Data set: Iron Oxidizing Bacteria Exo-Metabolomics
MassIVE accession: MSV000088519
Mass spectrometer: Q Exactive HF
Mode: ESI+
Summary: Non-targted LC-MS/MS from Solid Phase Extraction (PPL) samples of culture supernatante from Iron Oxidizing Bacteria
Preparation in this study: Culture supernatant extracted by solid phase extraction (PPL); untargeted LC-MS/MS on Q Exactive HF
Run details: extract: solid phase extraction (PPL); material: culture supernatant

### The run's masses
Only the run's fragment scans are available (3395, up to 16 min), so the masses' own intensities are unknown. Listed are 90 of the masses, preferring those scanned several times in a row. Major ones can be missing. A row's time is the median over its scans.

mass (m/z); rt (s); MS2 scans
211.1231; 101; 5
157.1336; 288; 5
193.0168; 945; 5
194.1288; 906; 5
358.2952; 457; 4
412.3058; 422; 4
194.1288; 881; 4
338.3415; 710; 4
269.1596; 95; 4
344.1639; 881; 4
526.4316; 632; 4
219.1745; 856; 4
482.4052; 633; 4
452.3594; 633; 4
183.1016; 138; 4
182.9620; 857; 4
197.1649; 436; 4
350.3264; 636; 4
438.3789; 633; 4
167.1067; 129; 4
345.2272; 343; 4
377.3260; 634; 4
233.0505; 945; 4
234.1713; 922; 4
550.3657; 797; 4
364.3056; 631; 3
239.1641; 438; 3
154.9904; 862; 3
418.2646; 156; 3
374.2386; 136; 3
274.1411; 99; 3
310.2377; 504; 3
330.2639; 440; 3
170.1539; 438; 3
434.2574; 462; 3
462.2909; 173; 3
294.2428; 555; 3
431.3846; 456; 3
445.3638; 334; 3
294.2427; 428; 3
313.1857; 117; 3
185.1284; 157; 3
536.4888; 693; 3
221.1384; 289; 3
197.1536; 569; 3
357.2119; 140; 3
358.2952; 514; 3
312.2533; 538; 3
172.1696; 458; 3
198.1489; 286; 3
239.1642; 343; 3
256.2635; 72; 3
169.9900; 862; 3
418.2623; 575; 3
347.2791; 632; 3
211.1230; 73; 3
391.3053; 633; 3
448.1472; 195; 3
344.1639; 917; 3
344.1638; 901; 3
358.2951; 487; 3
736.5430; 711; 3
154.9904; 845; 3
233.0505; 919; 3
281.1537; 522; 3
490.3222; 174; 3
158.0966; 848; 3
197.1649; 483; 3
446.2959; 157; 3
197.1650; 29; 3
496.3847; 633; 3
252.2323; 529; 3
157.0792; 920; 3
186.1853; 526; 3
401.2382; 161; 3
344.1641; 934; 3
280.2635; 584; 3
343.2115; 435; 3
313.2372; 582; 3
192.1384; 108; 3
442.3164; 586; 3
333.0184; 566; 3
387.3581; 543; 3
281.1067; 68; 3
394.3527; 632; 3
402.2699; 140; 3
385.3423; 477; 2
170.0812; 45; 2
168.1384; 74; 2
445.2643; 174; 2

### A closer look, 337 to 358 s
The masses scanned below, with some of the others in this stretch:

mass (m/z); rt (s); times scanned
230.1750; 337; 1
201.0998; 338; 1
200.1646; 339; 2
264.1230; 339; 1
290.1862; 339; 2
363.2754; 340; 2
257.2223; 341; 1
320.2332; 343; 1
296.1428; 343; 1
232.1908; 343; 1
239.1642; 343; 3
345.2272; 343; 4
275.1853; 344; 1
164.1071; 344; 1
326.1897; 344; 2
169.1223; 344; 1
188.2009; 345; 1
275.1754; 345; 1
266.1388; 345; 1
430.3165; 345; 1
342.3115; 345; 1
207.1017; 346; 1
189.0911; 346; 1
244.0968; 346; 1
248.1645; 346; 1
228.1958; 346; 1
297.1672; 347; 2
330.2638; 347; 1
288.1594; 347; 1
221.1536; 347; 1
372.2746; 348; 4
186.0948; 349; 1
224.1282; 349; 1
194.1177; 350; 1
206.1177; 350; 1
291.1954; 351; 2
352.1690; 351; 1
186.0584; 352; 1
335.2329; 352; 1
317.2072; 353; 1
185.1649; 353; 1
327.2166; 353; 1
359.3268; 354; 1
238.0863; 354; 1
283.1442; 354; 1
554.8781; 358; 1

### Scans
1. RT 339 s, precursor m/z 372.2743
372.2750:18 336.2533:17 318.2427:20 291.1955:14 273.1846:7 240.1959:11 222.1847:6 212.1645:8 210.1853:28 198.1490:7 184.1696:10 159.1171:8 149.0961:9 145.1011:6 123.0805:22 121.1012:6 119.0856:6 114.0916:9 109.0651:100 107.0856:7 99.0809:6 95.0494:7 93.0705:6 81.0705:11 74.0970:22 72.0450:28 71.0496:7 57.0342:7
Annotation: The ion is C20H38NO5+. (p = 0.99).
Fragment ions:
- 372.2750 C20H38NO5+ precursor
- 336.2533 C20H34NO3+ loss of 2 H2O
- 318.2427 C20H32NO2+ loss of 3 H2O
- 291.1955 C18H27O3+
- 240.1959 C14H26NO2+
- 212.1645 C12H22NO2+
- 210.1853 C13H24NO+
- 198.1490 C11H20NO2+
- 184.1696 C11H22NO+
- 159.1171 C12H15+
- 149.0961 C10H13O+
- 145.1011 C11H13+
- 123.0805 C8H11O+
- 121.1012 C9H13+
- 119.0856 C9H11+
- 114.0916 C6H12NO+
- 109.0651 C7H9O+
- 107.0856 C8H11+
- 99.0809 C6H11O+
- 95.0494 C6H7O+
- 93.0705 C7H9+
- 81.0705 C6H9+
- 74.0970 C4H12N+
- 72.0450 C3H6NO+
- 71.0496 C4H7O+
- 57.0342 C3H5O+

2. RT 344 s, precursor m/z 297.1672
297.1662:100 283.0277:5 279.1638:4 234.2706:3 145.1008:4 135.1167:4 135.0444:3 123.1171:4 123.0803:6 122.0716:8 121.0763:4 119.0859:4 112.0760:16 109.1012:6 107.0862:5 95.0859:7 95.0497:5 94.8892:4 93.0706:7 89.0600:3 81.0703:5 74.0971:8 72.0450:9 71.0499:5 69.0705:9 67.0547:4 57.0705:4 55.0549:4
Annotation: Tentative formulas, best first: C12H21N6O3+, score 0.16. By mass alone: 123.1171 C9H15+, 122.0716 C6H8N3+, 121.0763 C7H9N2+, 119.0859 C9H11+, 112.0760 C6H10NO+, 109.1012 C8H13+, 107.0862 C8H11+, 95.0859 C7H11+, 95.0497 C6H7O+, 93.0706 C7H9+, 89.0600 C4H9O2+, 81.0703 C6H9+, 72.0450 C3H6NO+, 69.0705 C5H9+, 67.0547 C5H7+, 57.0705 C4H9+. Possible markers: 89.0600 (polyethylene glycol unit).

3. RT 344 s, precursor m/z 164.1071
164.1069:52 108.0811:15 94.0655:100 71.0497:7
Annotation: C10H14NO+; most likely C10H13NO as [M+H]+. No structure assigned. (p = 0.92).
Fragment ions:
- 164.1069 C10H14NO+ precursor
- 108.0811 C7H10N+ loss of C3H4O
- 94.0655 C6H8N+ loss of C4H6O
- 71.0497 C4H7O+ loss of C6H7N

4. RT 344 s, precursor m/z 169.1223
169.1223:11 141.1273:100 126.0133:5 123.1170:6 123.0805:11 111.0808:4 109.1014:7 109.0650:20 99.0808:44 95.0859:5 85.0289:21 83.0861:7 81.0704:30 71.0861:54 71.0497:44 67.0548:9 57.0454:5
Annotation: The ion is C10H17O2+. (p = 1.00).
Fragment ions:
- 169.1223 C10H17O2+ precursor
- 141.1273 C9H17O+ loss of CO
- 123.1170 C9H15+ loss of CH2O2
- 123.0805 C8H11O+ loss of C2H6O
- 111.0808 C7H11O+ loss of C3H6O
- 109.1014 C8H13+ loss of C2H4O2
- 109.0650 C7H9O+ loss of C3H8O
- 99.0808 C6H11O+ loss of C4H6O
- 95.0859 C7H11+ loss of C3H6O2
- 85.0289 C4H5O2+ loss of C6H12
- 83.0861 C6H11+ loss of C4H6O2
- 81.0704 C6H9+ loss of C4H8O2
- 71.0861 C5H11+ loss of C5H6O2
- 71.0497 C4H7O+ loss of C6H10O
- 67.0548 C5H7+

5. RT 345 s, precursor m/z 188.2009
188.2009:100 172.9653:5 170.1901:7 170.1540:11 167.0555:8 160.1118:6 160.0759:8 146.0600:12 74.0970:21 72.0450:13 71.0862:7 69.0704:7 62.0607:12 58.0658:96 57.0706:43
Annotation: C11H26NO+; most likely C11H25NO as [M+H]+. No structure assigned. (p = 0.86).
Fragment ions:
- 188.2009 C11H26NO+ precursor
- 170.1901 C11H24N+ loss of H2O
- 74.0970 C4H12N+
- 71.0862 C5H11+
- 69.0704 C5H9+
- 62.0607 C2H8NO+
- 58.0658 C3H8N+
- 57.0706 C4H9+

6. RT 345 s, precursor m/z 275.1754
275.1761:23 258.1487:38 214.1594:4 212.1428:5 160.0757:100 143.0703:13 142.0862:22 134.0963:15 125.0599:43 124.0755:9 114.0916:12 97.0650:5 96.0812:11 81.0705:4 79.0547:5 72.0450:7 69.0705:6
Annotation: The ion is C16H23N2O2+. (p = 0.99).
Fragment ions:
- 275.1761 C16H23N2O2+ precursor
- 258.1487 C16H20NO2+ loss of NH3
- 214.1594 C15H20N+ loss of CH3NO2
- 160.0757 C10H10NO+
- 142.0862 C7H12NO2+
- 134.0963 C9H12N+
- 125.0599 C7H9O2+
- 124.0755 C7H10NO+
- 114.0916 C6H12NO+
- 97.0650 C6H9O+
- 96.0812 C6H10N+
- 81.0705 C6H9+
- 79.0547 C6H7+
- 72.0450 C3H6NO+
- 69.0705 C5H9+

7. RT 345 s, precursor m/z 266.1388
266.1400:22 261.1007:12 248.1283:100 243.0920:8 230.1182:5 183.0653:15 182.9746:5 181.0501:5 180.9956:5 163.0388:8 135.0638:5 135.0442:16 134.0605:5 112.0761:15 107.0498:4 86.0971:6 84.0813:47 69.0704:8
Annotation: The ion is C14H20NO4+. (p = 0.98).
Fragment ions:
- 266.1400 C14H20NO4+ precursor
- 248.1283 C14H18NO3+ loss of H2O
- 230.1182 C14H16NO2+ loss of 2 H2O
- 183.0653 C9H11O4+ loss of C5H9N
- 181.0501 C9H9O4+ loss of C5H11N
- 163.0388 C9H7O3+
- 135.0442 C8H7O2+
- 134.0605 C8H8NO+
- 112.0761 C6H10NO+
- 107.0498 C7H7O+
- 86.0971 C5H12N+
- 84.0813 C5H10N+
- 69.0704 C5H9+

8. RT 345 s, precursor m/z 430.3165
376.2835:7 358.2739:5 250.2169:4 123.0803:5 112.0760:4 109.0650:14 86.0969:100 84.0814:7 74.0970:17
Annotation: C23H44NO6+; most likely C23H43NO6 as [M+H]+. No structure assigned. (p = 0.74).
Fragment ions:
- 250.2169 C16H28NO+
- 123.0803 C8H11O+
- 112.0760 C6H10NO+
- 109.0650 C7H9O+
- 86.0969 C5H12N+
- 84.0814 C5H10N+
- 74.0970 C4H12N+

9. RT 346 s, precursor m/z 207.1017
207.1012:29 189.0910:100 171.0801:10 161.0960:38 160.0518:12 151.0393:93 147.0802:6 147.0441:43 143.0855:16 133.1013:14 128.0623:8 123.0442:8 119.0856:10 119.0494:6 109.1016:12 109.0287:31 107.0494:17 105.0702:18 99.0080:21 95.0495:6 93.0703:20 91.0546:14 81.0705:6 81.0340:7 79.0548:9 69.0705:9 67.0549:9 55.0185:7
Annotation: The ion is C12H15O3+. (p = 1.00).
Fragment ions:
- 207.1012 C12H15O3+ precursor
- 189.0910 C12H13O2+ loss of H2O
- 171.0801 C12H11O+ loss of 2 H2O
- 161.0960 C11H13O+ loss of CH2O2
- 160.0518 C10H8O2+•
- 151.0393 C8H7O3+ loss of C4H8
- 147.0802 C10H11O+ loss of C2H4O2
- 147.0441 C9H7O2+ loss of C3H8O
- 143.0855 C11H11+ loss of CH2O2 + H2O
- 133.1013 C10H13+ loss of C2H2O3
- 123.0442 C7H7O2+ loss of C5H8O
- 119.0856 C9H11+ loss of C3H4O3
- 119.0494 C8H7O+ loss of C4H8O2
- 109.1016 C8H13+ loss of C4H2O3
- 109.0287 C6H5O2+ loss of C6H10O
- 107.0494 C7H7O+
- 105.0702 C8H9+
- 99.0080 C4H3O3+
- 95.0495 C6H7O+
- 93.0703 C7H9+
- 91.0546 C7H7+
- 81.0705 C6H9+
- 81.0340 C5H5O+
- 79.0548 C6H7+
- 69.0705 C5H9+
- 67.0549 C5H7+
- 55.0185 C3H3O+

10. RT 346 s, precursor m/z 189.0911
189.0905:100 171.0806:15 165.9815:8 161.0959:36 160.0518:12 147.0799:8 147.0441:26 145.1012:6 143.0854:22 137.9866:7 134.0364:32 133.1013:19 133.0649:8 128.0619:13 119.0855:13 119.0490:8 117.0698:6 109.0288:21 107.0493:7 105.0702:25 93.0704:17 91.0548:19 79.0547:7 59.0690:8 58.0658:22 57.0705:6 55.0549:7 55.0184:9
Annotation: The ion is C12H13O2+. (p = 0.98).
Fragment ions:
- 189.0905 C12H13O2+ precursor
- 171.0806 C12H11O+ loss of H2O
- 161.0959 C11H13O+ loss of CO
- 160.0518 C10H8O2+•
- 147.0799 C10H11O+ loss of C2H2O
- 147.0441 C9H7O2+ loss of C3H6
- 145.1012 C11H13+ loss of CO2
- 143.0854 C11H11+ loss of CH2O2
- 134.0364 C8H6O2+•
- 133.1013 C10H13+ loss of C2O2
- 133.0649 C9H9O+ loss of C3H4O
- 128.0619 C10H8+•
- 119.0855 C9H11+ loss of C3H2O2
- 119.0490 C8H7O+ loss of C4H6O
- 117.0698 C9H9+ loss of C3H4O2
- 109.0288 C6H5O2+ loss of C6H8
- 107.0493 C7H7O+ loss of C5H6O
- 105.0702 C8H9+ loss of C4H4O2
- 93.0704 C7H9+ loss of C5H4O2
- 91.0548 C7H7+ loss of C5H6O2
- 79.0547 C6H7+
- 57.0705 C4H9+
- 55.0549 C4H7+
- 55.0184 C3H3O+

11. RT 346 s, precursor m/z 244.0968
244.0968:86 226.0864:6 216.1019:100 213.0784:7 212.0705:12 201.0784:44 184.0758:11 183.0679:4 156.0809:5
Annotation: C14H14NO3+; most likely C14H13NO3 as [M+H]+. No structure assigned. (p = 0.96).
Fragment ions:
- 244.0968 C14H14NO3+ precursor
- 226.0864 C14H12NO2+ loss of H2O
- 216.1019 C13H14NO2+ loss of CO
- 212.0705 C13H10NO2+ loss of CH4O
- 201.0784 C12H11NO2+•
- 184.0758 C12H10NO+ loss of C2H4O2
- 156.0809 C11H10N+ loss of C3H4O3

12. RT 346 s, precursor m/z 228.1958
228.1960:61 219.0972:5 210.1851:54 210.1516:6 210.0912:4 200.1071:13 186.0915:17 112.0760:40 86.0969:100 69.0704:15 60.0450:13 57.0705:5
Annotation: C13H26NO2+; most likely C13H25NO2 as [M+H]+. No structure assigned. (p = 0.95).
Fragment ions:
- 228.1960 C13H26NO2+ precursor
- 210.1851 C13H24NO+ loss of H2O
- 112.0760 C6H10NO+
- 86.0969 C5H12N+
- 69.0704 C5H9+
- 60.0450 C2H6NO+
- 57.0705 C4H9+

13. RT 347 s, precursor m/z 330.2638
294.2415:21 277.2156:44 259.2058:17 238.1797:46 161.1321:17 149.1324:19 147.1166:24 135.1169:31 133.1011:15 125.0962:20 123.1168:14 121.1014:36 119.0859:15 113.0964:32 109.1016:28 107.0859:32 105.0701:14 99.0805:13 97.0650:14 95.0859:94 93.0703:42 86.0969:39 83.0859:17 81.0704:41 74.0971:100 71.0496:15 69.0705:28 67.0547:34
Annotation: Best ion formula, uncertain: C18H36NO4+. (p = 0.83).
Fragment ions:
- 259.2058 C18H27O+
- 161.1321 C12H17+
- 149.1324 C11H17+
- 147.1166 C11H15+
- 135.1169 C10H15+
- 133.1011 C10H13+
- 125.0962 C8H13O+
- 123.1168 C9H15+
- 121.1014 C9H13+
- 119.0859 C9H11+
- 113.0964 C7H13O+
- 109.1016 C8H13+
- 107.0859 C8H11+
- 105.0701 C8H9+
- 99.0805 C6H11O+
- 97.0650 C6H9O+
- 95.0859 C7H11+
- 93.0703 C7H9+
- 83.0859 C6H11+
- 81.0704 C6H9+
- 71.0496 C4H7O+
- 69.0705 C5H9+
- 67.0547 C5H7+

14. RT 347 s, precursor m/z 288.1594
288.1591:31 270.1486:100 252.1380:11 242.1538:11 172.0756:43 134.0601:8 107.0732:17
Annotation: C17H22NO3+; most likely C17H21NO3 as [M+H]+. No structure assigned.

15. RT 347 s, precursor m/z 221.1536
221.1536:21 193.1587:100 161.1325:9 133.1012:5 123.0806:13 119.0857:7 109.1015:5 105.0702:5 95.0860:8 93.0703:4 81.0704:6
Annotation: The ion is C14H21O2+. (p = 1.00).
Fragment ions:
- 221.1536 C14H21O2+ precursor
- 193.1587 C13H21O+ loss of CO
- 161.1325 C12H17+ loss of C2H4O2
- 133.1012 C10H13+ loss of C4H8O2
- 123.0806 C8H11O+ loss of C6H10O
- 119.0857 C9H11+
- 109.1015 C8H13+
- 105.0702 C8H9+
- 95.0860 C7H11+
- 93.0703 C7H9+
- 81.0704 C6H9+

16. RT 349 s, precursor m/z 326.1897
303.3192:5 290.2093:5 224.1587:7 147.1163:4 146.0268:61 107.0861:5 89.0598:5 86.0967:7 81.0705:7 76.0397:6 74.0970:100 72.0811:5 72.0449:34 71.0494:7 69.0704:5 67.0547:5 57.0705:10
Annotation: By mass alone: 107.0861 C8H11+, 86.0967 C5H12N+, 81.0705 C6H9+, 76.0397 C2H6NO2+, 74.0970 C4H12N+, 72.0449 C3H6NO+, 71.0494 C4H7O+, 67.0547 C5H7+, 57.0705 C4H9+.

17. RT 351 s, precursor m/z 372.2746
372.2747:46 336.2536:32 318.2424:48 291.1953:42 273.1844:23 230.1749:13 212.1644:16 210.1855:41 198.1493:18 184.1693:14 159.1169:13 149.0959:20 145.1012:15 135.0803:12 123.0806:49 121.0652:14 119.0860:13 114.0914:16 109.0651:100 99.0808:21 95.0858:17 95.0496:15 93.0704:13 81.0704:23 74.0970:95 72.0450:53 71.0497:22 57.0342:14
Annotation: C20H38NO5+; most likely C20H37NO5 as [M+H]+. No structure assigned. (p = 0.90).
Fragment ions:
- 372.2747 C20H38NO5+ precursor
- 336.2536 C20H34NO3+ loss of 2 H2O
- 291.1953 C18H27O3+
- 230.1749 C12H24NO3+
- 212.1644 C12H22NO2+
- 210.1855 C13H24NO+
- 198.1493 C11H20NO2+
- 184.1693 C11H22NO+
- 159.1169 C12H15+
- 149.0959 C10H13O+
- 145.1012 C11H13+
- 135.0803 C9H11O+
- 123.0806 C8H11O+
- 121.0652 C8H9O+
- 119.0860 C9H11+
- 114.0914 C6H12NO+
- 109.0651 C7H9O+
- 99.0808 C6H11O+
- 95.0858 C7H11+
- 95.0496 C6H7O+
- 93.0704 C7H9+
- 81.0704 C6H9+
- 74.0970 C4H12N+
- 72.0450 C3H6NO+
- 71.0497 C4H7O+
- 57.0342 C3H5O+

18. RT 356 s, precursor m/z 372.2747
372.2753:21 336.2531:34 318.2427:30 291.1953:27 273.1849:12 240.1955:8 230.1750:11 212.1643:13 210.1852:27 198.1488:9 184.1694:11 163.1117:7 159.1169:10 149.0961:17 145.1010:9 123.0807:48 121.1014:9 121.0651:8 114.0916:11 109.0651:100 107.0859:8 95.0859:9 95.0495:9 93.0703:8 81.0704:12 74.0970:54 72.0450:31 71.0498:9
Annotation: The ion is C20H38NO5+. (p = 0.99).
Fragment ions:
- 372.2753 C20H38NO5+ precursor
- 318.2427 C20H32NO2+ loss of 3 H2O
- 273.1849 C18H25O2+
- 240.1955 C14H26NO2+
- 230.1750 C12H24NO3+
- 212.1643 C12H22NO2+
- 210.1852 C13H24NO+
- 198.1488 C11H20NO2+
- 184.1694 C11H22NO+
- 163.1117 C11H15O+
- 159.1169 C12H15+
- 149.0961 C10H13O+
- 145.1010 C11H13+
- 123.0807 C8H11O+
- 121.1014 C9H13+
- 121.0651 C8H9O+
- 114.0916 C6H12NO+
- 109.0651 C7H9O+
- 107.0859 C8H11+
- 95.0859 C7H11+
- 95.0495 C6H7O+
- 93.0703 C7H9+
- 81.0704 C6H9+
- 74.0970 C4H12N+
- 72.0450 C3H6NO+
- 71.0498 C4H7O+

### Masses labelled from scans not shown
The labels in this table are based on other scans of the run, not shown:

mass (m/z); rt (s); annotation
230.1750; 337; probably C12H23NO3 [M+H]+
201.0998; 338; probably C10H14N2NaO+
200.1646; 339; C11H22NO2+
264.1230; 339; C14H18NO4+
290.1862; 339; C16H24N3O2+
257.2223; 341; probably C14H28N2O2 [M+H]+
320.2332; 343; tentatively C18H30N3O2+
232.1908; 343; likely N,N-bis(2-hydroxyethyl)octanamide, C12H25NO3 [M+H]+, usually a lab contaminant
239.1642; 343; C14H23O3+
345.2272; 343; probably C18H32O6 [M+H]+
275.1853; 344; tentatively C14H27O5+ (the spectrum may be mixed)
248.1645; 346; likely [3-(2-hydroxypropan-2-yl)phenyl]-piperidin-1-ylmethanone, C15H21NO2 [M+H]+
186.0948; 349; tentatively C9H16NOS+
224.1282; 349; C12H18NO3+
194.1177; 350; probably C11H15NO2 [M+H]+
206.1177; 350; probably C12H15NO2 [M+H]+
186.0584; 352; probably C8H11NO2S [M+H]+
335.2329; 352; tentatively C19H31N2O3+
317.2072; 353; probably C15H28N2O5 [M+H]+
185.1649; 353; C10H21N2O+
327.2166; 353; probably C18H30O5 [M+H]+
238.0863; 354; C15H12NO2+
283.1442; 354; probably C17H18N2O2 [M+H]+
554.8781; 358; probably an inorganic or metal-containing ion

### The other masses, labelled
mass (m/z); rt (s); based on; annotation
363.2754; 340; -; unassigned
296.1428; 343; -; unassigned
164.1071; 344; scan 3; probably C10H13NO [M+H]+
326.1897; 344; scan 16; unassigned
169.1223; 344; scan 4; C10H17O2+
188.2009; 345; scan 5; probably C11H25NO [M+H]+
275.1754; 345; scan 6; C16H23N2O2+
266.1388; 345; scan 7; C14H20NO4+
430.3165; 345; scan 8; probably C23H43NO6 [M+H]+
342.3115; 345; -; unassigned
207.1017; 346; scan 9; C12H15O3+
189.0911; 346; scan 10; C12H13O2+
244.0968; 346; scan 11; probably C14H13NO3 [M+H]+
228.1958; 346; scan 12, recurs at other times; probably C13H25NO2 [M+H]+ (perhaps background, or a peak's tail)
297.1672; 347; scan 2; unassigned
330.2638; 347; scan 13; tentatively C18H36NO4+
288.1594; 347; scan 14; probably C17H21NO3 [M+H]+
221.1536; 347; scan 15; C14H21O2+
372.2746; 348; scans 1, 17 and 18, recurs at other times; probably C20H37NO5 [M+H]+ (perhaps background, or a peak's tail)
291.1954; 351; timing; probably [M+H-2H2O]+ of the molecule that gives 327.2166 (C18H30O5)
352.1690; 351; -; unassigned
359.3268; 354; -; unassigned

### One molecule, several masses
- At 353 s, 2 masses probably come from one molecule, C18H30O5: 327.2166 [M+H]+ and 291.1954 [M+H-2H2O]+.